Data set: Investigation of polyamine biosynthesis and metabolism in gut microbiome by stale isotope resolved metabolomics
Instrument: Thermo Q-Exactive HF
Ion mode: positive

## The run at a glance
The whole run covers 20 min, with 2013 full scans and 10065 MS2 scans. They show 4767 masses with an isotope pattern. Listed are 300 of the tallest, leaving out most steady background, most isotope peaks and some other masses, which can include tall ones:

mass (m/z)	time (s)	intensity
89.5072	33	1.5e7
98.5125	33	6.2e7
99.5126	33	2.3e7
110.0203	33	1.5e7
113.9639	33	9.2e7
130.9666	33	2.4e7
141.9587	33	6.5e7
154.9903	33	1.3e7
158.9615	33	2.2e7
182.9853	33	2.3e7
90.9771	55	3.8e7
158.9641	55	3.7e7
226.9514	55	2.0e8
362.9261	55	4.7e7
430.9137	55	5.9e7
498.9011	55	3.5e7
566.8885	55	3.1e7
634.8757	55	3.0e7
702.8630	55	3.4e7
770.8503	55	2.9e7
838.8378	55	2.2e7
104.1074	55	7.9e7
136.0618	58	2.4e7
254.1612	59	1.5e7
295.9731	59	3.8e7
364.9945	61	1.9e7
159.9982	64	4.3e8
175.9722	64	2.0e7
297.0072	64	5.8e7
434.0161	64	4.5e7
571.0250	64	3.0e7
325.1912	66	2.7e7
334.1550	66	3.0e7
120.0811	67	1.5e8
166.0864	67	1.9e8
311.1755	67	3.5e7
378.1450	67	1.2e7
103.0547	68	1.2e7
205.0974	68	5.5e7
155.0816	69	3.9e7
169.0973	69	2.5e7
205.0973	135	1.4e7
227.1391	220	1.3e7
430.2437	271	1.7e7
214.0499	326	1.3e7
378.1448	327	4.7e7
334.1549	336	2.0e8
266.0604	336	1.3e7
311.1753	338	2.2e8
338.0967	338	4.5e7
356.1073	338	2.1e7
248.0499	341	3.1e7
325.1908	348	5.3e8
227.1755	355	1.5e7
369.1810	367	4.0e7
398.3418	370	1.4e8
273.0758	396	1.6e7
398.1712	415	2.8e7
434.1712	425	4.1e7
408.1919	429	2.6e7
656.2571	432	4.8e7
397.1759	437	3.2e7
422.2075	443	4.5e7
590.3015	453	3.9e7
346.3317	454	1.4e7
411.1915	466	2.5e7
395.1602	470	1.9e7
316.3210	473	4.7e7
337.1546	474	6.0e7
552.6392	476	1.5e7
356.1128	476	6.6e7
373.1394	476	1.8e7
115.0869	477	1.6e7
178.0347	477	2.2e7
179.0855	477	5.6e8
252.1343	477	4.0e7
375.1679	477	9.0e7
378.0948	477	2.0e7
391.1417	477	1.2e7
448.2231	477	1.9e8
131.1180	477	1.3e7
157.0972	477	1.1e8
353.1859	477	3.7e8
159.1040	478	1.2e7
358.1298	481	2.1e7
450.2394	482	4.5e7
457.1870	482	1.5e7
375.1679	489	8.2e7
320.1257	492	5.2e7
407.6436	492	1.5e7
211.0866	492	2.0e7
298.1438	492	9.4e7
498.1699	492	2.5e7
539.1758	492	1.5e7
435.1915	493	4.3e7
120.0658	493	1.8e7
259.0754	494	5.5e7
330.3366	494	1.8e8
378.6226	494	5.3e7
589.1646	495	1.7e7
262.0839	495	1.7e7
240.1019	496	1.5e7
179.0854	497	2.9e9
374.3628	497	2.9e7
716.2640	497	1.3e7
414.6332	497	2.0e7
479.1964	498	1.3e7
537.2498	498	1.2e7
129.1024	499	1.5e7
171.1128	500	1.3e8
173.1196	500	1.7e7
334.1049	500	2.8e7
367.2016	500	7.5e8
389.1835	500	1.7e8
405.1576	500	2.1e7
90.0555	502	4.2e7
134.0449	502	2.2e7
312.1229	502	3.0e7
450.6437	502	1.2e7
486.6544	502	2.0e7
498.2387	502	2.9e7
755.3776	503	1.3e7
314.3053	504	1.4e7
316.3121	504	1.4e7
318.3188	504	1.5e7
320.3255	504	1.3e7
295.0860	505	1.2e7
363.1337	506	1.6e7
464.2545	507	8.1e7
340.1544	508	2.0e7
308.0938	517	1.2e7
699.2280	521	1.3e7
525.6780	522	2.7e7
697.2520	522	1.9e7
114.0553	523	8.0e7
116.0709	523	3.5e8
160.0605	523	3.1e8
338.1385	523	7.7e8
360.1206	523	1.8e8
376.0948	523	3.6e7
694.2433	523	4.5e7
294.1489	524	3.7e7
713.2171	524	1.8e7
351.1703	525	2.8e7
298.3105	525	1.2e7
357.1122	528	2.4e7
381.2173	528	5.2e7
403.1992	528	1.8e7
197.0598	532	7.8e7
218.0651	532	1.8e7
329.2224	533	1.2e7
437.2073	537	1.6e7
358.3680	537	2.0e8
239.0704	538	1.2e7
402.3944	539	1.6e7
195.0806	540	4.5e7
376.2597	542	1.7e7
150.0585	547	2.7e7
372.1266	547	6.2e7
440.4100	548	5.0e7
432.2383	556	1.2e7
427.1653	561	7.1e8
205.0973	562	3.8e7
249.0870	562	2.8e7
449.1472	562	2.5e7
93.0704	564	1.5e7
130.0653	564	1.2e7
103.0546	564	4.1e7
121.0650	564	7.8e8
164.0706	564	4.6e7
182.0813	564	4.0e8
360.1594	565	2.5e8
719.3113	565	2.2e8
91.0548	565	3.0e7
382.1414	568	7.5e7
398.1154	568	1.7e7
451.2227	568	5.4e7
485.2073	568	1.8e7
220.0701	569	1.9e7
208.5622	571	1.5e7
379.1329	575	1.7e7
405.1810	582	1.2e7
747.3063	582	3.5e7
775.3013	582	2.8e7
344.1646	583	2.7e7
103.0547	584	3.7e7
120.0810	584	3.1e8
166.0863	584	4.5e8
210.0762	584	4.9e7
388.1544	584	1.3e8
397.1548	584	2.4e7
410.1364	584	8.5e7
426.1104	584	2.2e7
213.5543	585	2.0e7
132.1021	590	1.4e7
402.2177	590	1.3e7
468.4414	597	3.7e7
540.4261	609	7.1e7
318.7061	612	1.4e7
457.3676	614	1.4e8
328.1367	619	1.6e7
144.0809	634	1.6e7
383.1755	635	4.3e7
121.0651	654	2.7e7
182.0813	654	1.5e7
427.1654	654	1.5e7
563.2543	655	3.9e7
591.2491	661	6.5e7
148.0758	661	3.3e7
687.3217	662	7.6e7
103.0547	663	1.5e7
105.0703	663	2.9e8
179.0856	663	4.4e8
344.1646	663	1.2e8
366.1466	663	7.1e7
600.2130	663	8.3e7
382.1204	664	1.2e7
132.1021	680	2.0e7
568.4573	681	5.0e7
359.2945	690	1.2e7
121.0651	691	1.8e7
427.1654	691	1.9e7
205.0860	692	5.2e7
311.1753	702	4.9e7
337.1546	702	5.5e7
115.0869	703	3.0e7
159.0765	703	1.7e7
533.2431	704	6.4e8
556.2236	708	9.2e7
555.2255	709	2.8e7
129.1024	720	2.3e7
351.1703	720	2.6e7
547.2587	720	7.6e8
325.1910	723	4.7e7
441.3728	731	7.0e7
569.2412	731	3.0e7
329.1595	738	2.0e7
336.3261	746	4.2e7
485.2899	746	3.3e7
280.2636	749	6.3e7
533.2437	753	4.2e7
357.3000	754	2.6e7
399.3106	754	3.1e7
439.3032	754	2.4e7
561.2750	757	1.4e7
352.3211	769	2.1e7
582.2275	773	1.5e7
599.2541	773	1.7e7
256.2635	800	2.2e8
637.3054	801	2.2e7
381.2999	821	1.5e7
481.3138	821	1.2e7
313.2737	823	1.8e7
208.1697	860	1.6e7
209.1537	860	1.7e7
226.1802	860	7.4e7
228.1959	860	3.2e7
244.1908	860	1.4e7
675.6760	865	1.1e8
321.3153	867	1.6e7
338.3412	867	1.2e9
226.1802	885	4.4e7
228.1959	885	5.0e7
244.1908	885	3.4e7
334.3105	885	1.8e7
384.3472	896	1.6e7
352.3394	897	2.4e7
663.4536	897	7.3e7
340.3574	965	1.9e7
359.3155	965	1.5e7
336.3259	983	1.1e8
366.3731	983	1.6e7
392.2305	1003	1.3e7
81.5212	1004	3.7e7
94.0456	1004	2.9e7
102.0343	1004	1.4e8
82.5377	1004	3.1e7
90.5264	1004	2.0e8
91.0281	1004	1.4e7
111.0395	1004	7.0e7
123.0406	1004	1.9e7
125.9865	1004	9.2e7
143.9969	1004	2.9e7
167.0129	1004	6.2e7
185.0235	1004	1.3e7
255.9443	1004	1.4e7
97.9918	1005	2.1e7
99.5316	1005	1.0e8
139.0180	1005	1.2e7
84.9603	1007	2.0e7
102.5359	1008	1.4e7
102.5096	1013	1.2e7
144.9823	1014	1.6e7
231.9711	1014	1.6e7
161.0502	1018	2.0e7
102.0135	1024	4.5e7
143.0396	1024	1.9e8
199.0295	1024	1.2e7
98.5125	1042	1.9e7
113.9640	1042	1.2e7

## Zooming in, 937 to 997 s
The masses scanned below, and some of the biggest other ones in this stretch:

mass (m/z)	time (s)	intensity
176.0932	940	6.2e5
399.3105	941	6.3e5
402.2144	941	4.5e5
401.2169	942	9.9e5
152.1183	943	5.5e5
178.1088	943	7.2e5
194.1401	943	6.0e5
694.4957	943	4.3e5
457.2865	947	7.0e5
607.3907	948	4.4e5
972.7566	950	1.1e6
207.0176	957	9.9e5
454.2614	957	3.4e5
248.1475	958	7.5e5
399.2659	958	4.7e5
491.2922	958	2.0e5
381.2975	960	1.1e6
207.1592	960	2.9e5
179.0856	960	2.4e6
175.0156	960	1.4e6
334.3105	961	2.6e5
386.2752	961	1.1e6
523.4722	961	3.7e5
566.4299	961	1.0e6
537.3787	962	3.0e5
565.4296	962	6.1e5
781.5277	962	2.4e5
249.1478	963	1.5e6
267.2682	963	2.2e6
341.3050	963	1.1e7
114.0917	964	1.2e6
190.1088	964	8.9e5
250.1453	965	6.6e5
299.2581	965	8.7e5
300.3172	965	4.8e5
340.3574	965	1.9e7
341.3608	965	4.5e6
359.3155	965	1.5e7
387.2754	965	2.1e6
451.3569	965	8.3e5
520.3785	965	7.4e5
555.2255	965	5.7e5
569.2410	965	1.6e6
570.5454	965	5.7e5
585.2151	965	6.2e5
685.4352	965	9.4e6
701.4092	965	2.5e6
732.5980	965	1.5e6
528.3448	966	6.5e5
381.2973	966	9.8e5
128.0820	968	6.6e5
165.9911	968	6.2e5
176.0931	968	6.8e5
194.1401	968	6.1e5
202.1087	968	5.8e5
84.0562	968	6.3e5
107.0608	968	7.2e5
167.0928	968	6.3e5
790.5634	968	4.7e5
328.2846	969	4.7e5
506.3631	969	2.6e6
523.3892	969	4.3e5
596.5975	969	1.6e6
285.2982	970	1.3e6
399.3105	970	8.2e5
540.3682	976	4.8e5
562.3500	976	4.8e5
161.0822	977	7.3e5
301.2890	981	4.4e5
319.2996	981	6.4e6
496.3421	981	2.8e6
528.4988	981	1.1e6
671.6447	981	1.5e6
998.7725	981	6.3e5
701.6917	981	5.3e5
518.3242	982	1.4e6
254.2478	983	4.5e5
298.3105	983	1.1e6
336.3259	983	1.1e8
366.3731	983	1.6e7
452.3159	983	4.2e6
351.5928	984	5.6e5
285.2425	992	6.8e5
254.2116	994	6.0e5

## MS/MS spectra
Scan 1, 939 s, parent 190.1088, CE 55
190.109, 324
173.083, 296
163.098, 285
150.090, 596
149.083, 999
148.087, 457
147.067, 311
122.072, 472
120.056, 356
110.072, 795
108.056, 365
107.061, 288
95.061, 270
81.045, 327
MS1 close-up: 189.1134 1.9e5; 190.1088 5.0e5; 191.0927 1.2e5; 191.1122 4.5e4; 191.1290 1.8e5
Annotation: The ion is C9H12N5+.
Fragment ions: 190.109 precursor | 173.083 C9H9N4+ (NH3 lost) | 163.098 C8H11N4+ (HCN lost) | 150.090 C7H10N4+• | 149.083 C7H9N4+ (C2H3N lost) | 148.087 C8H10N3+ (CH2N2 lost) | 147.067 C7H7N4+ (C2H5N lost) | 122.072 C6H8N3+ (C3H4N2 lost) | 120.056 C6H6N3+ (C3H6N2 lost) | 110.072 C5H8N3+ (C4H4N2 lost) | 108.056 C5H6N3+ (C4H6N2 lost) | 107.061 C6H7N2+ (C3H5N3 lost) | 95.061 C5H7N2+ (C4H5N3 lost) | 81.045 C4H5N2+

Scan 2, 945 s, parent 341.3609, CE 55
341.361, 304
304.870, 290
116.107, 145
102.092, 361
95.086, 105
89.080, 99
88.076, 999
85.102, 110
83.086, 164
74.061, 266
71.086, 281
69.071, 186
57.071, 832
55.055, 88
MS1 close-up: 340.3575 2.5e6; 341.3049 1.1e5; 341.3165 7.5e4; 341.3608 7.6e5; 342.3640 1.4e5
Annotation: [M+H]+ of C22H45NO; a weak lead is Docosanamide, CCCCCCCCCCCCCCCCCCCCCC(N)=O or something close to it. Likely class: Fatty Acyls. What was isolated is the M+1 isotope of that ion.

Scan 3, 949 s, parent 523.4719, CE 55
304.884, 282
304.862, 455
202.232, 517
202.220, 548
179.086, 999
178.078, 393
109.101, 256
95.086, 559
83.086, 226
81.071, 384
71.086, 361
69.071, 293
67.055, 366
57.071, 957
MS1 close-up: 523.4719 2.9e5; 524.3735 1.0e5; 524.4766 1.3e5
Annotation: Ion formula probably C33H63O4+. This ion alone may not settle the call.

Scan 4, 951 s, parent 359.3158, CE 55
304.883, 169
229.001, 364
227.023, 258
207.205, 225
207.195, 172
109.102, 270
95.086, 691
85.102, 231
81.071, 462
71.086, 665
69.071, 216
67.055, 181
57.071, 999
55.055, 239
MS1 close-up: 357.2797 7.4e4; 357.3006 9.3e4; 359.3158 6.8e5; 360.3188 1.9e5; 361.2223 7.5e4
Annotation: Probably MG 18:0, C21H42O4, as [M+H]+.
Fragment ions: 109.102 C8H13+ | 95.086 C7H11+ | 85.102 C6H13+ | 81.071 C6H9+ | 71.086 C5H11+ | 69.071 C5H9+ | 67.055 C5H7+ | 57.071 C4H9+ | 55.055 C4H7+

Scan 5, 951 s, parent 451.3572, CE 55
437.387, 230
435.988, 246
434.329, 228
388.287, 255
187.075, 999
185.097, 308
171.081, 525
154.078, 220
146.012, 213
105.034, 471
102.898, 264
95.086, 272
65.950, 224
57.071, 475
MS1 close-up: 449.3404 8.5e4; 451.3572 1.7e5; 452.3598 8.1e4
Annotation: [M+H]+ of C31H46O2; a weak lead is Phylloquinone, CC(=CCC1=C(C)C(=O)c2ccccc2C1=O)CCCC(C)CCCC(C)CCCC(C)C or something close to it. Likely class: Prenol lipids.
Candidates for C31H46O2 [M+H]+, with the chance of each: Phylloquinone, CC(=CCC1=C(C)C(=O)c2ccccc2C1=O)CCCC(C)CCCC(C)CCCC(C)C (0.39) | Cc1c2c(c3ccccc3c1O)OC(C)(CCCC(C)CCCC(C)CCCC(C)C)C=C2 (0.16) | CC(=CCC1=C(C)C(=O)c2ccccc2C1=O)CCCCC(C)CCCC(C)CCC(C)C (0.06) | other (0.39)
Fragment ions: 187.075 C12H11O2+ | 185.097 C13H13O+ | 171.081 C12H11O+ | 154.078 C12H10+• | 105.034 C7H5O+ | 95.086 C7H11+ | 57.071 C4H9+

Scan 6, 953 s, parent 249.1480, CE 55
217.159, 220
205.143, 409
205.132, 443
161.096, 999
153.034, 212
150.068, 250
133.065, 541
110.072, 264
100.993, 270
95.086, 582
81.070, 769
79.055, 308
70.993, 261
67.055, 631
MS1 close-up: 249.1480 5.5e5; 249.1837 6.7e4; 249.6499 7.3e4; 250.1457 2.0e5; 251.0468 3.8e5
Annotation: Ion formula probably C15H21O3+. This scan alone may not settle the call.
Fragment ions: 161.096 C11H13O+ (C4H8O2 lost) | 150.068 C9H10O2+• | 133.065 C9H9O+ | 95.086 C7H11+ | 81.070 C6H9+ | 79.055 C6H7+ | 67.055 C5H7+

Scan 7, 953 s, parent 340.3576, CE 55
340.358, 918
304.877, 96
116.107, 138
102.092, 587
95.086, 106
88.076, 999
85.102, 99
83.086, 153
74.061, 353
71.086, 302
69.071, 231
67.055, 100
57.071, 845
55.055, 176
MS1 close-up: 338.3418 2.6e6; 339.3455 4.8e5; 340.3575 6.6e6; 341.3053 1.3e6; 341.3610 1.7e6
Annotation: [M+H]+ of C22H45NO; a weak lead is Docosanamide, CCCCCCCCCCCCCCCCCCCCCC(N)=O or something close to it. Likely class: Fatty Acyls.
Fragment ions: 340.358 precursor | 116.107 C6H14NO+ | 102.092 C5H12NO+ | 95.086 C7H11+ | 88.076 C4H10NO+ | 85.102 C6H13+ | 83.086 C6H11+ | 74.061 C3H8NO+ | 71.086 C5H11+ | 69.071 C5H9+ | 67.055 C5H7+ | 57.071 C4H9+ | 55.055 C4H7+

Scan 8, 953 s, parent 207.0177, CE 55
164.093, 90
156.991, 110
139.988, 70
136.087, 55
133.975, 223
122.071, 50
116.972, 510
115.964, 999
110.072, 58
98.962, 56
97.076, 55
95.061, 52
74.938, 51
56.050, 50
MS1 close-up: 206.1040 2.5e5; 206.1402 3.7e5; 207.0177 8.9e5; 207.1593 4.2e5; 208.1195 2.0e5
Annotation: Reads as nickel adduct ion (NiC7H9N4+).

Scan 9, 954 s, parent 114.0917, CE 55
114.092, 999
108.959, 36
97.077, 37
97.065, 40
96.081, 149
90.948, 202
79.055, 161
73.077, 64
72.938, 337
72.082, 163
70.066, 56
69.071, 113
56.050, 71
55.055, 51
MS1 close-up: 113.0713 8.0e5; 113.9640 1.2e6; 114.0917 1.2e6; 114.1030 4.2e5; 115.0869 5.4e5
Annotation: The ion is C6H12NO+. The spectrum may be mixed.
Fragment ions: 114.092 precursor | 97.065 C6H9O+ (NH3 lost) | 96.081 C6H10N+ (H2O lost) | 79.055 C6H7+ (H2O + NH3 lost) | 72.082 C4H10N+ (C2H2O lost) | 70.066 C4H8N+ (C2H4O lost) | 69.071 C5H9+ (CH3NO lost) | 56.050 C3H6N+ (C3H6O lost) | 55.055 C4H7+ (C2H5NO lost)

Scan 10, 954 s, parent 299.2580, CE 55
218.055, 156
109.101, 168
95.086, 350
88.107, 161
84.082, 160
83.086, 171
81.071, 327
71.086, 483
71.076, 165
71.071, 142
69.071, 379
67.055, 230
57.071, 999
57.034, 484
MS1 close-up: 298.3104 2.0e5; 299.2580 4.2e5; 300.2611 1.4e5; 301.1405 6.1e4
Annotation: Fragments with one fitting formula: 109.101 C8H13+, 95.086 C7H11+, 84.082 C5H10N+, 83.086 C6H11+, 81.071 C6H9+, 71.086 C5H11+, 67.055 C5H7+.

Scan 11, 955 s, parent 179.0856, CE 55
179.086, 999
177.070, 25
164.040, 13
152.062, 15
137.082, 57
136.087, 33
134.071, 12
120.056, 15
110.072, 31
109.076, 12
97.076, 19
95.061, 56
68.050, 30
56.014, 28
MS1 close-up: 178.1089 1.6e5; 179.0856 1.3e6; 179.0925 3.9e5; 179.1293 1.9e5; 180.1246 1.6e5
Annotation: Unknown.

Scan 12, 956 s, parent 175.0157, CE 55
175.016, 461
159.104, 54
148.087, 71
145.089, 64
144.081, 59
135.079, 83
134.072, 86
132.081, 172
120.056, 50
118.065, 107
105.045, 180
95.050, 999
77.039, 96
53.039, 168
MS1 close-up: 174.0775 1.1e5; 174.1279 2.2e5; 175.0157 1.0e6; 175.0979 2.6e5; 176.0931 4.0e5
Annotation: [M+H]+ of C6H7O4P; a weak lead is Phenylphosphoric acid, O=P(O)(O)Oc1ccccc1 or something close to it.
Candidates for C6H7O4P [M+H]+, with the chance of each: Phenylphosphoric acid, O=P(O)(O)Oc1ccccc1 (0.26) | other (0.74)
Fragment ions: 175.016 precursor | 95.050 C6H7O+ (HPO3 lost) | 77.039 C6H5+ (H3PO4 lost) | 53.039 C4H5+

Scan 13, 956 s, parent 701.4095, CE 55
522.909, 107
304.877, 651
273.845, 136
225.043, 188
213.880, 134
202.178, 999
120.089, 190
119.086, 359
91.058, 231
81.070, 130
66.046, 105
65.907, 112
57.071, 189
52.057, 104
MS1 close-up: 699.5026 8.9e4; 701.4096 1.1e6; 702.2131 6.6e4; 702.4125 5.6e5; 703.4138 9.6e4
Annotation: The ion is C42H63KO4P+. This ion alone may not settle the call. Much of the strong signal is not assigned to this ion.

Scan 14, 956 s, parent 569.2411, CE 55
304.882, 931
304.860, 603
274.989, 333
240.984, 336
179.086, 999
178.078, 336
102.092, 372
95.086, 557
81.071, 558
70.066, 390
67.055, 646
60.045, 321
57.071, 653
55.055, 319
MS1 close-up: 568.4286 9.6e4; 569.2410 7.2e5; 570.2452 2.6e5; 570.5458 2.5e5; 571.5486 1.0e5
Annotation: C35H34N2NaO4+; most likely C35H34N2O4 as [M+Na]+. No structure assigned. This ion alone may not settle the call.
Fragment ions: 179.086 C14H11+ | 178.078 C14H10+• | 102.092 C5H12NO+ | 95.086 C7H11+ | 81.071 C6H9+ | 70.066 C4H8N+ | 67.055 C5H7+ | 60.045 C2H6NO+ | 57.071 C4H9+ | 55.055 C4H7+

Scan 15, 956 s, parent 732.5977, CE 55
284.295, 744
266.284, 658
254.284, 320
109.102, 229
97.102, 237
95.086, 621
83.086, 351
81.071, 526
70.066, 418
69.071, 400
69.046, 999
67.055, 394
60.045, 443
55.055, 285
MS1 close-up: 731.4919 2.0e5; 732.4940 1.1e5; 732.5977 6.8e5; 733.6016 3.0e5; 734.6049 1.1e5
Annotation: Fragments with one fitting formula: 109.102 C8H13+, 97.102 C7H13+, 95.086 C7H11+, 83.086 C6H11+, 81.071 C6H9+, 70.066 C4H8N+, 69.071 C5H9+, 69.046 C3H5N2+, 67.055 C5H7+.

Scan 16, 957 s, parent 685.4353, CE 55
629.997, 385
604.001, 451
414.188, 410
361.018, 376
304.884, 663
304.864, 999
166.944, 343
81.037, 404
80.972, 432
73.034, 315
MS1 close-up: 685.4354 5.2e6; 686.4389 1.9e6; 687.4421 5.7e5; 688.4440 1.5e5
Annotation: The ion is C42H63NaO4P+. This ion alone may not settle the call. Much of the strong signal is not assigned to this ion.

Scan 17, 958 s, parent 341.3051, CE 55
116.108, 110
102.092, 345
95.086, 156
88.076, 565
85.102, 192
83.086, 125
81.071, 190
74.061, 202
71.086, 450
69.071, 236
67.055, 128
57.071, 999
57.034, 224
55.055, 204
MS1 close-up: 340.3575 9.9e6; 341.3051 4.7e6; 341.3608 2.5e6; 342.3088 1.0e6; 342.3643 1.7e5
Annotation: Probably MG 18:0, C21H42O4, as [M+H-H2O]+.
Fragment ions: 95.086 C7H11+ | 85.102 C6H13+ | 83.086 C6H11+ | 81.071 C6H9+ | 71.086 C5H11+ | 69.071 C5H9+ | 67.055 C5H7+ | 57.071 C4H9+ | 57.034 C3H5O+ | 55.055 C4H7+

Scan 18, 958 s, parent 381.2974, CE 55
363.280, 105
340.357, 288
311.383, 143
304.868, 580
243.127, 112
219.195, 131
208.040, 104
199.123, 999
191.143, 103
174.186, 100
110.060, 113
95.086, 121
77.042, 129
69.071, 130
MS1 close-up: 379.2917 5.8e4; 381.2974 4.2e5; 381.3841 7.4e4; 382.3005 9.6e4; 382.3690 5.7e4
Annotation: The ion is C21H42NaO4+. This ion alone may not settle the call. Much of the strong signal is not assigned to this ion.

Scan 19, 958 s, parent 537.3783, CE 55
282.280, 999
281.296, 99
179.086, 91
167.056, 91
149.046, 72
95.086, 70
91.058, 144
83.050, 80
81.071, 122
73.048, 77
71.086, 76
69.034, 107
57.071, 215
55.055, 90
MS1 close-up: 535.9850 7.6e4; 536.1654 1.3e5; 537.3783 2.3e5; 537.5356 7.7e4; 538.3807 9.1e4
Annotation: Fragments with one fitting formula: 95.086 C7H11+, 83.050 C5H7O+, 81.071 C6H9+, 71.086 C5H11+.

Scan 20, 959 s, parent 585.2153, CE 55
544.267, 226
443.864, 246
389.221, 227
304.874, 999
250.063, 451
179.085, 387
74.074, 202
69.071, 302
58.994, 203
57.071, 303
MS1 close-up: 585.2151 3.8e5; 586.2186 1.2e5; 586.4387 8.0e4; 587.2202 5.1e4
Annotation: Ion formula probably C35H34KN2O4+. This ion alone may not settle the call.

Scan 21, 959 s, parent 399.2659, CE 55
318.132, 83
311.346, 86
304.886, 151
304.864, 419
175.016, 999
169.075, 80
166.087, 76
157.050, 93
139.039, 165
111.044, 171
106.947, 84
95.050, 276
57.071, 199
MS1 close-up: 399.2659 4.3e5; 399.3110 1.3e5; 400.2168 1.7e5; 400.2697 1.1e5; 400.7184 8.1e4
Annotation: Ion formula probably C22H40O4P+.
Fragment ions: 175.016 C6H8O4P+ | 95.050 C6H7O+ | 57.071 C4H9+

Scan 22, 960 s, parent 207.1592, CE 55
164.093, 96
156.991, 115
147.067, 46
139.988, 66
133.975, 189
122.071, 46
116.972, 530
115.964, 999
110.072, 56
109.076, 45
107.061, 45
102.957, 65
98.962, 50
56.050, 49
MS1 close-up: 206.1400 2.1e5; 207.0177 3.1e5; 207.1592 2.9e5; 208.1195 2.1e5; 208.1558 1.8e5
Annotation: Ion formula probably C10H23O4+. The call may need more than this one scan. Much of the strong signal is not assigned to this ion. The spectrum may be mixed.

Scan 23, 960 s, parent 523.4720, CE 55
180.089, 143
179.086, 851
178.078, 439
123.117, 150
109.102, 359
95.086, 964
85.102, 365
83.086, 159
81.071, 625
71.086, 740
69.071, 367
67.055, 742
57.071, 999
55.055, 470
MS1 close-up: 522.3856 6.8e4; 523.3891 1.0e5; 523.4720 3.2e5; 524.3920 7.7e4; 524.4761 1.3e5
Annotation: C33H63O4+; most likely C33H64O5 as [M+H-H2O]+. No structure assigned. Likely class: Glycerolipids.
Fragment ions: 123.117 C9H15+ | 109.102 C8H13+ | 95.086 C7H11+ | 85.102 C6H13+ | 83.086 C6H11+ | 81.071 C6H9+ | 71.086 C5H11+ | 69.071 C5H9+ | 67.055 C5H7+ | 57.071 C4H9+ | 55.055 C4H7+

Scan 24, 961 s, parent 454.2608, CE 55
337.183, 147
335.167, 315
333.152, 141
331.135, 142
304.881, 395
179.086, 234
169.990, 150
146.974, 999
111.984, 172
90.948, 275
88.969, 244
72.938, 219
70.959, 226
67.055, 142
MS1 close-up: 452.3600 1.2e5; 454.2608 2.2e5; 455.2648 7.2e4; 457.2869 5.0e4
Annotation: Not annotated.

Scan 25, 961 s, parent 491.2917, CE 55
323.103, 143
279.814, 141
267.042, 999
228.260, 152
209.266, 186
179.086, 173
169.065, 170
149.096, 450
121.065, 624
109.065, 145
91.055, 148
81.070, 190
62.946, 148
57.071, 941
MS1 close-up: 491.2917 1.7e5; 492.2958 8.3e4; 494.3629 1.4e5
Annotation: C28H44O5P+; most likely C28H43O5P as [M+H]+. No structure assigned.
Fragment ions: 267.042 C12H12O5P+ | 179.086 C14H11+ | 169.065 C12H9O+ | 149.096 C10H13O+ | 121.065 C8H9O+ | 109.065 C7H9O+ | 91.055 C7H7+ | 81.070 C6H9+ | 57.071 C4H9+

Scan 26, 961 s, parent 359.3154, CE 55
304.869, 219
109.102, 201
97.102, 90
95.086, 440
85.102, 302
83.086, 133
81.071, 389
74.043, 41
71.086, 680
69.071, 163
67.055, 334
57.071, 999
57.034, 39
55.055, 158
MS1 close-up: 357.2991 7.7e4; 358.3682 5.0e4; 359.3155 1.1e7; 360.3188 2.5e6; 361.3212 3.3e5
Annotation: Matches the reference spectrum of MG 18:0: C21H42O4, ion [M+H]+. Class: monoacylglycerol.
Fragment ions: 109.102 C8H13+ | 97.102 C7H13+ | 95.086 C7H11+ | 85.102 C6H13+ | 83.086 C6H11+ | 81.071 C6H9+ | 71.086 C5H11+ | 69.071 C5H9+ | 67.055 C5H7+ | 57.071 C4H9+ | 57.034 C3H5O+ | 55.055 C4H7+

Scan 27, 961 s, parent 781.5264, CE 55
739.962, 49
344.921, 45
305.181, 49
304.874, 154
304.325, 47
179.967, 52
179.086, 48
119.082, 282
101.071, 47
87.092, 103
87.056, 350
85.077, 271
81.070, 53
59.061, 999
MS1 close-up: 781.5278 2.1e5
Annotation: Fragments with one fitting formula: 119.082 C4H11N2O2+, 87.092 C4H11N2+, 87.056 C3H7N2O+, 85.077 C4H9N2+, 81.070 C6H9+.

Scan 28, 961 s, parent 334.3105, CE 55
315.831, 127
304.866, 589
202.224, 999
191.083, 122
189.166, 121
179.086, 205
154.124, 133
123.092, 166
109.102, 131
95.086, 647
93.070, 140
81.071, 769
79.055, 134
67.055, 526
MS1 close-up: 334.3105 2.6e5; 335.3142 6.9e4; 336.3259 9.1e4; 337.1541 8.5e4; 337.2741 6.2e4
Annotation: The ion is C22H40NO+.
Fragment ions: 154.124 C9H16NO+ | 109.102 C8H13+ | 95.086 C7H11+ | 93.070 C7H9+ | 81.071 C6H9+ | 79.055 C6H7+ | 67.055 C5H7+

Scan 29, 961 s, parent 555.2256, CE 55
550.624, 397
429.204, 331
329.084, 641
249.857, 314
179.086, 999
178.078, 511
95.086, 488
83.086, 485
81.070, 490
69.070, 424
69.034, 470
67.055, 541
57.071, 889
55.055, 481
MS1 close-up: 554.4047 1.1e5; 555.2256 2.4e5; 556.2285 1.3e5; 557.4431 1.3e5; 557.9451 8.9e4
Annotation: C34H32N2NaO4+; most likely C34H32N2O4 as [M+Na]+. No structure assigned. This ion alone may not settle the call.
Fragment ions: 179.086 C14H11+ | 178.078 C14H10+• | 95.086 C7H11+ | 83.086 C6H11+ | 81.070 C6H9+ | 69.070 C5H9+ | 69.034 C4H5O+ | 67.055 C5H7+ | 57.071 C4H9+ | 55.055 C4H7+

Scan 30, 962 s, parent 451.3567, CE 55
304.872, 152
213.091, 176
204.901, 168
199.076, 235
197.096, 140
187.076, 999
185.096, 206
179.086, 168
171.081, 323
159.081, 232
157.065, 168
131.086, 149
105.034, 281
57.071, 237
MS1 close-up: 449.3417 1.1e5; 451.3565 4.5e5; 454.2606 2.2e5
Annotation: [M+H]+ of C31H46O2; a weak lead is Phylloquinone, CC(=CCC1=C(C)C(=O)c2ccccc2C1=O)CCCC(C)CCCC(C)CCCC(C)C or something close to it. Likely class: Prenol lipids. This scan alone may not settle the call.
Candidates for C31H46O2 [M+H]+, with the chance of each: Phylloquinone, CC(=CCC1=C(C)C(=O)c2ccccc2C1=O)CCCC(C)CCCC(C)CCCC(C)C (0.31) | Cc1c2c(c3ccccc3c1O)OC(C)(CCCC(C)CCCC(C)CCCC(C)C)C=C2 (0.13) | CC(=CCC1=C(C)C(=O)c2ccccc2C1=O)CCCCC(C)CCCC(C)CCC(C)C (0.05) | other (0.51)
Fragment ions: 213.091 C14H13O2+ | 199.076 C13H11O2+ | 197.096 C14H13O+ | 187.076 C12H11O2+ | 185.096 C13H13O+ | 179.086 C14H11+ | 171.081 C12H11O+ | 159.081 C11H11O+ | 157.065 C11H9O+ | 131.086 C10H11+ | 105.034 C7H5O+ | 57.071 C4H9+

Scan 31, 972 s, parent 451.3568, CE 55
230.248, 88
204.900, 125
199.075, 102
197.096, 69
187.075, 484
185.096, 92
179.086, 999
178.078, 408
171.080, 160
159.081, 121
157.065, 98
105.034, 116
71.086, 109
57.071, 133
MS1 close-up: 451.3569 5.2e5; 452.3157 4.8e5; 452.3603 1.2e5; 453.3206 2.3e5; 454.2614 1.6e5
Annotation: Fragments with one fitting formula: 71.086 C5H11+.

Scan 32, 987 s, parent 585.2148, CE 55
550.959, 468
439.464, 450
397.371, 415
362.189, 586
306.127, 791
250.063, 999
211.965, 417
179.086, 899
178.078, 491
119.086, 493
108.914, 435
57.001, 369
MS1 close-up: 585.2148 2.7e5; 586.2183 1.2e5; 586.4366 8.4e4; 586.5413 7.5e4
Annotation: C35H34KN2O4+; most likely C35H34N2O4 as [M+K]+. No structure assigned. This ion alone may not settle the call.
Fragment ions: 306.127 C18H21KNO+ | 250.063 C16H10O3+• | 179.086 C14H11+ | 178.078 C14H10+• | 119.086 C9H11+

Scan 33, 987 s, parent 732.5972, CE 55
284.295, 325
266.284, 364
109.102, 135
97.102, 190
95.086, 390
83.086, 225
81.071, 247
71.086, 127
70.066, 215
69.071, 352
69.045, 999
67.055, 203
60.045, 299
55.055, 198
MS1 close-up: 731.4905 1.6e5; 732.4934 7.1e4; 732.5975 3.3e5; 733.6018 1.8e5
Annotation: Fragments with one fitting formula: 109.102 C8H13+, 97.102 C7H13+, 95.086 C7H11+, 83.086 C6H11+, 81.071 C6H9+, 71.086 C5H11+, 70.066 C4H8N+, 69.071 C5H9+, 69.045 C3H5N2+, 67.055 C5H7+.

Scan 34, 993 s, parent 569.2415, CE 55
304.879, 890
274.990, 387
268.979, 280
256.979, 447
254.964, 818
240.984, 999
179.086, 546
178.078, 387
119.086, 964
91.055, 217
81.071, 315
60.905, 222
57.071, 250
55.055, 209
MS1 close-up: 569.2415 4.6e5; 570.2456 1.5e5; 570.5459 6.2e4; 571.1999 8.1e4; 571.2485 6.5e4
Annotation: Ion formula probably C35H34N2NaO4+. This ion alone may not settle the call. Much of the strong signal is not assigned to this ion.

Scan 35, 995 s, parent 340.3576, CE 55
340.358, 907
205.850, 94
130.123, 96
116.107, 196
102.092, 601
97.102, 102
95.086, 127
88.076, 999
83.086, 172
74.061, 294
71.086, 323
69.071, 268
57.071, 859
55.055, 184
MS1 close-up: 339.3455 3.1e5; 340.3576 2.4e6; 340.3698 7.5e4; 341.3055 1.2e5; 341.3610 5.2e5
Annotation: [M+H]+ of C22H45NO; a weak lead is Docosanamide, CCCCCCCCCCCCCCCCCCCCCC(N)=O or something close to it. Likely class: Fatty Acyls.
Fragment ions: 340.358 precursor | 130.123 C7H16NO+ | 116.107 C6H14NO+ | 102.092 C5H12NO+ | 97.102 C7H13+ | 95.086 C7H11+ | 88.076 C4H10NO+ | 83.086 C6H11+ | 74.061 C3H8NO+ | 71.086 C5H11+ | 69.071 C5H9+ | 57.071 C4H9+ | 55.055 C4H7+

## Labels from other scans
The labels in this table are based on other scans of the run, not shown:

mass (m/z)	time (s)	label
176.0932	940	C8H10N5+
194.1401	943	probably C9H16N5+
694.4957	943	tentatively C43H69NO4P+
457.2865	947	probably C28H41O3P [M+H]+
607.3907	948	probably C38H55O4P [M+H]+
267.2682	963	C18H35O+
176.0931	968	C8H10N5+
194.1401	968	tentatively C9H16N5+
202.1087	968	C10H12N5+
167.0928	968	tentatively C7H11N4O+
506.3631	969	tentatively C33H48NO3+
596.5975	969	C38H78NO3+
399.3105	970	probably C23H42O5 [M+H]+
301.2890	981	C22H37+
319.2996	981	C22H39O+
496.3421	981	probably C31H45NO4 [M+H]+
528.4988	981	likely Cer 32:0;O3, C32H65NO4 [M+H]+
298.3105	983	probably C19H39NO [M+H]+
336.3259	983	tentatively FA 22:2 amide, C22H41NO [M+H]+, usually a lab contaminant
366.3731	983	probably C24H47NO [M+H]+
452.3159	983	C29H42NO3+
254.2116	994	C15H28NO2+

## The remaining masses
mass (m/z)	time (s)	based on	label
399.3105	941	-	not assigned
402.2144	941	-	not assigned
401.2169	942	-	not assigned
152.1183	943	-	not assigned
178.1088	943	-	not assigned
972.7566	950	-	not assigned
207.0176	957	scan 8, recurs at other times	probably a nickel adduct ion (perhaps background, or a peak's tail)
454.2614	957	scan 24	not assigned
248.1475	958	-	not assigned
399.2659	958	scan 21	tentatively C22H40O4P+
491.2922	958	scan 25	probably C28H43O5P [M+H]+
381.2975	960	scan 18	probably C21H42NaO4+ (the spectrum may be mixed)
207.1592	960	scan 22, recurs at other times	tentatively C10H23O4+ (the spectrum may be mixed) (perhaps background, or a peak's tail)
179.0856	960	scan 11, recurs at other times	not assigned (perhaps background, or a peak's tail)
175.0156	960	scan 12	tentatively Phenylphosphoric acid or an isomer, C6H7O4P [M+H]+
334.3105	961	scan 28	C22H40NO+
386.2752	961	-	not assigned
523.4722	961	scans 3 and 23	probably C33H64O5 [M+H-H2O]+
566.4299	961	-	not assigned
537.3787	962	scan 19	not assigned
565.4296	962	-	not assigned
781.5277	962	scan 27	not assigned
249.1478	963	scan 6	tentatively C15H21O3+
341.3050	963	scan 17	likely MG 18:0, C21H42O4 [M+H-H2O]+
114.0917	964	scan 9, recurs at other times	C6H12NO+ (the spectrum may be mixed) (perhaps background, or a peak's tail)
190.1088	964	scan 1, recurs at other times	C9H12N5+ (perhaps background, or a peak's tail)
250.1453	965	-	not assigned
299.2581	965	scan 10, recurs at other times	not assigned (perhaps background, or a peak's tail)
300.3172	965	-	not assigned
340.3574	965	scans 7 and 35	tentatively Docosanamide or an isomer, C22H45NO [M+H]+, usually a lab contaminant
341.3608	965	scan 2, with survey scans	probably an isotope peak of 340.3574
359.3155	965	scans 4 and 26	likely MG 18:0, C21H42O4 [M+H]+
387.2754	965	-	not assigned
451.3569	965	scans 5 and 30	tentatively Phylloquinone or an isomer, C31H46O2 [M+H]+
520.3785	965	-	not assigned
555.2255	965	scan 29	probably C34H32N2O4 [M+Na]+
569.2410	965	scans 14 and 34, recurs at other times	probably C35H34N2O4 [M+Na]+ (perhaps background, or a peak's tail)
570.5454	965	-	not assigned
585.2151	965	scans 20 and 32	probably C35H34N2O4 [M+K]+
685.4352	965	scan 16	probably C42H63NaO4P+ (the spectrum may be mixed)
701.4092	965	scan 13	probably C42H63KO4P+ (the spectrum may be mixed)
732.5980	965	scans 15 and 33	not assigned
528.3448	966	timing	probably [M+Na]+ of the molecule that gives 506.3631 (tentatively C33H47NO3)
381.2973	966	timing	probably [M+Na]+ of the molecule that gives 359.3155 (likely MG 18:0)
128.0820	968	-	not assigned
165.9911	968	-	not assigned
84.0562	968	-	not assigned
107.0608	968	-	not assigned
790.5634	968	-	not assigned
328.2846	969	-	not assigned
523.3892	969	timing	probably [M+NH4]+ of the molecule that gives 506.3631 (tentatively C33H47NO3)
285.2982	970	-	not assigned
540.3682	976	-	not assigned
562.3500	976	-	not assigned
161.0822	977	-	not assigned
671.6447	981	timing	probably [2M+H]+ of the molecule that gives 336.3259 (tentatively FA 22:2 amide), usually a lab contaminant
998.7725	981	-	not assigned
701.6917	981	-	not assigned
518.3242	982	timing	probably [M+Na]+ of the molecule that gives 496.3421 (C31H45NO4)
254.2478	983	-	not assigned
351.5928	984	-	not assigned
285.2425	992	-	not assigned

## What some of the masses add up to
- At 965 s, 2 masses probably come from one molecule, likely MG 18:0 (C21H42O4): 359.3155 [M+H]+ and 381.2973 [M+Na]+.
- At 969 s, 3 masses probably come from one molecule, C33H47NO3: 506.3631 [M+H]+, 528.3448 [M+Na]+ and 523.3892 [M+NH4]+.
- At 981 s, 2 masses probably come from one molecule, C31H45NO4: 496.3421 [M+H]+ and 518.3242 [M+Na]+.
- At 983 s, 2 masses probably come from one molecule, tentatively FA 22:2 amide (C22H41NO), usually a lab contaminant: 336.3259 [M+H]+ and 671.6447 [2M+H]+.